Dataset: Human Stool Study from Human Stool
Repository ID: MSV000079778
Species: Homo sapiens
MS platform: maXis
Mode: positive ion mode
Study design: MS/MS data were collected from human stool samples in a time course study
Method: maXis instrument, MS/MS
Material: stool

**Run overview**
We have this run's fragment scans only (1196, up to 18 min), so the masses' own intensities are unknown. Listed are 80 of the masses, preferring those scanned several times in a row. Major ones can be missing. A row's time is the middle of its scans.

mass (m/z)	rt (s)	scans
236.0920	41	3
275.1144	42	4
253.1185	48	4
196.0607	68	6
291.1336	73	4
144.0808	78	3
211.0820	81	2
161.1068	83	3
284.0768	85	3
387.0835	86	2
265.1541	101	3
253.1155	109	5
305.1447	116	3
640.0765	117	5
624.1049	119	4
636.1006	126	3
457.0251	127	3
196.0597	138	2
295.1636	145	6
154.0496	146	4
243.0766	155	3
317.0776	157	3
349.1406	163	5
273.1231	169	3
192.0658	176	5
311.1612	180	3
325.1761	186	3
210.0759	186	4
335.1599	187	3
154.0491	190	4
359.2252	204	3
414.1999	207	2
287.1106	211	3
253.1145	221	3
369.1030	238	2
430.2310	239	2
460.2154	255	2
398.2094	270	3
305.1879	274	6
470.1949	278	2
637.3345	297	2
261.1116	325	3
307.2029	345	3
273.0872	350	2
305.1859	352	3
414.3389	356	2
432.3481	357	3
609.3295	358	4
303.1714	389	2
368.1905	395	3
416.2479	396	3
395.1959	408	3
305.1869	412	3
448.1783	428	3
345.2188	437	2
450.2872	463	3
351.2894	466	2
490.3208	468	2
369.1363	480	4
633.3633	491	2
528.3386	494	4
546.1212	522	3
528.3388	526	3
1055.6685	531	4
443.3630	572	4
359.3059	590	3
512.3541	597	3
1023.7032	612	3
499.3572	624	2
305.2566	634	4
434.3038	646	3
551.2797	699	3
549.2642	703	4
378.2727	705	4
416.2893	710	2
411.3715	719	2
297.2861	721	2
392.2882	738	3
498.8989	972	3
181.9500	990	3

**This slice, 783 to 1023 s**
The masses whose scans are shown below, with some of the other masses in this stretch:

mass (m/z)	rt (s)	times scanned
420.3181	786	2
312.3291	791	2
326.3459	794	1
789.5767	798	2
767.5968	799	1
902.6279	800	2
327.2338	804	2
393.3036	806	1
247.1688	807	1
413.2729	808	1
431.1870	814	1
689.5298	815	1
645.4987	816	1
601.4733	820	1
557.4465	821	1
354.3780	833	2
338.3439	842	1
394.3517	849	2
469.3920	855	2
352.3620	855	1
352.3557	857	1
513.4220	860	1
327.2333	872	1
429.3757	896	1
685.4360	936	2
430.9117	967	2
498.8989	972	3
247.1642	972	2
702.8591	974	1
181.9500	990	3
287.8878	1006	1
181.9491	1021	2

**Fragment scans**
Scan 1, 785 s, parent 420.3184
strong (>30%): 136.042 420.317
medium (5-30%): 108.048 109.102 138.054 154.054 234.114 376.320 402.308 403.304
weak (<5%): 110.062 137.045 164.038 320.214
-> Losses from the precursor: H2O to 402.308. Fragments with one fitting formula: 109.102 C8H13+. No confident formula. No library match.

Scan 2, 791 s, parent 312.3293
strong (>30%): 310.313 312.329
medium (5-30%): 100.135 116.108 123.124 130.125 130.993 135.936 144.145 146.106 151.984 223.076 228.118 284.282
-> Tentative formulas, best first: C20H42NO+, score 0.11. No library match.

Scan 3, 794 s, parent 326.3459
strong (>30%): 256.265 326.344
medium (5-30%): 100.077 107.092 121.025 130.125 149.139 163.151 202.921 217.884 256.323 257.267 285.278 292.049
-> Fragments with one fitting formula: 130.125 C7H16NO+. No confident formula. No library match.

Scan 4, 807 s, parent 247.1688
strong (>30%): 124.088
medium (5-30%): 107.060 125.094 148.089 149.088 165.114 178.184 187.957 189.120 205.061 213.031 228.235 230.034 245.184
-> Ion formula probably C16H23O2+. Much of the strong signal is not assigned to this ion.

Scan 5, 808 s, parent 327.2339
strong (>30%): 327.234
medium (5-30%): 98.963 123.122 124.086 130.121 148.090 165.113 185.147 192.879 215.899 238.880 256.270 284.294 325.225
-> Ion formula probably C22H31O2+. This spectrum alone may not be enough to confirm it. Much of the strong signal is not assigned to this ion.

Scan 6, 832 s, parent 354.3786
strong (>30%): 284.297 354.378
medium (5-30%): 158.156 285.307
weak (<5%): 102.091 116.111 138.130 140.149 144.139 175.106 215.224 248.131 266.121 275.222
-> No confident formula. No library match.

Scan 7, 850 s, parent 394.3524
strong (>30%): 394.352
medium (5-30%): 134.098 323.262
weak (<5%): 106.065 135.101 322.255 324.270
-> Ion formula probably C21H48NO5+. This spectrum alone may not be enough to confirm it.

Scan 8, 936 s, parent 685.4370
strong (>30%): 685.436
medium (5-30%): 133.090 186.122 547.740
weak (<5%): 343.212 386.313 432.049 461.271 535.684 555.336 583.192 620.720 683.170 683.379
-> The ion is C42H63NaO4P+. Another ion of the same compound would help confirm this.

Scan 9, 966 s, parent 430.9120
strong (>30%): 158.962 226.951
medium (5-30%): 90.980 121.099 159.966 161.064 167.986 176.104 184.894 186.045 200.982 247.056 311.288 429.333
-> Reads as salt cluster ion. A better scan would help confirm this.

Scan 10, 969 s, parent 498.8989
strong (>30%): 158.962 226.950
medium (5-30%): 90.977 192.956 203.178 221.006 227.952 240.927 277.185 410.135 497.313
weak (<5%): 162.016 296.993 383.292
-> Reads as salt cluster ion. A better scan would help confirm this.

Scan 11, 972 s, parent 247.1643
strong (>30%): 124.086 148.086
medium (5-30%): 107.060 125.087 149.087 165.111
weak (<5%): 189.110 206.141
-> Fragment formulas: 148.086 C8H10N3+, 124.086 C6H10N3+. Ion formula probably C12H19N6+.

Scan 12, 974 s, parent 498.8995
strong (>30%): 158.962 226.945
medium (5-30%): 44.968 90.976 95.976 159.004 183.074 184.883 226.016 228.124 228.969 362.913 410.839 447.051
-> Reads as salt cluster ion. A better scan would help confirm this.

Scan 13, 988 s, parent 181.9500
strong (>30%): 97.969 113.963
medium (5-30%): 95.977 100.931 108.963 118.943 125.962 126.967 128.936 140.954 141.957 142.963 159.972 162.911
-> Reads as inorganic or metal-containing ion.

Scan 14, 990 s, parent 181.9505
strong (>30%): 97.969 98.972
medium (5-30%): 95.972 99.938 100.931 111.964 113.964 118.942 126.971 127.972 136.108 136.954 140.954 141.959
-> Reads as inorganic or metal-containing ion.

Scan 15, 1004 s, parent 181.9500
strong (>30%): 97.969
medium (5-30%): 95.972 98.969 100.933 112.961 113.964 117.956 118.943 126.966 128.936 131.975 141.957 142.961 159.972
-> Reads as inorganic or metal-containing ion.

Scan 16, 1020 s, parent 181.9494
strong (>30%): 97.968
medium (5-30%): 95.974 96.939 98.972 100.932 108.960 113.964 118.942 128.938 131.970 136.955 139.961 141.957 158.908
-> Reads as inorganic or metal-containing ion.

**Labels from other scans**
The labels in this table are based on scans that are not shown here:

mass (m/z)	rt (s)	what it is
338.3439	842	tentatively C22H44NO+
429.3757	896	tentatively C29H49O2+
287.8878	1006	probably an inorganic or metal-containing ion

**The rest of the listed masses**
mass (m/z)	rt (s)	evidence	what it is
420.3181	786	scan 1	unknown
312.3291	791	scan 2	unknown
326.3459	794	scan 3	unknown
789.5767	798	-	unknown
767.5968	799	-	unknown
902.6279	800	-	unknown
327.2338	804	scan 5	tentatively C22H31O2+ (the spectrum may be mixed)
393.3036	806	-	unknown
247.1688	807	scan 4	tentatively C16H23O2+ (the spectrum may be mixed)
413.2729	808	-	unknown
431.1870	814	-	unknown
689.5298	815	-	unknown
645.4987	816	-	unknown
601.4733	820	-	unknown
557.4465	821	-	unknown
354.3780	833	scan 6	unknown
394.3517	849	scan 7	tentatively C21H48NO5+
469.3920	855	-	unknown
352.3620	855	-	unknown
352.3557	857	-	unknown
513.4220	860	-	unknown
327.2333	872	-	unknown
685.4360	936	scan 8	probably C42H63NaO4P+
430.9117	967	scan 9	probably a salt cluster ion
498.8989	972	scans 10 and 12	probably a salt cluster ion
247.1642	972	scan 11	tentatively C12H19N6+
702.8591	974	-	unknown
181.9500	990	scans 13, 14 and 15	probably an inorganic or metal-containing ion
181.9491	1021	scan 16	probably an inorganic or metal-containing ion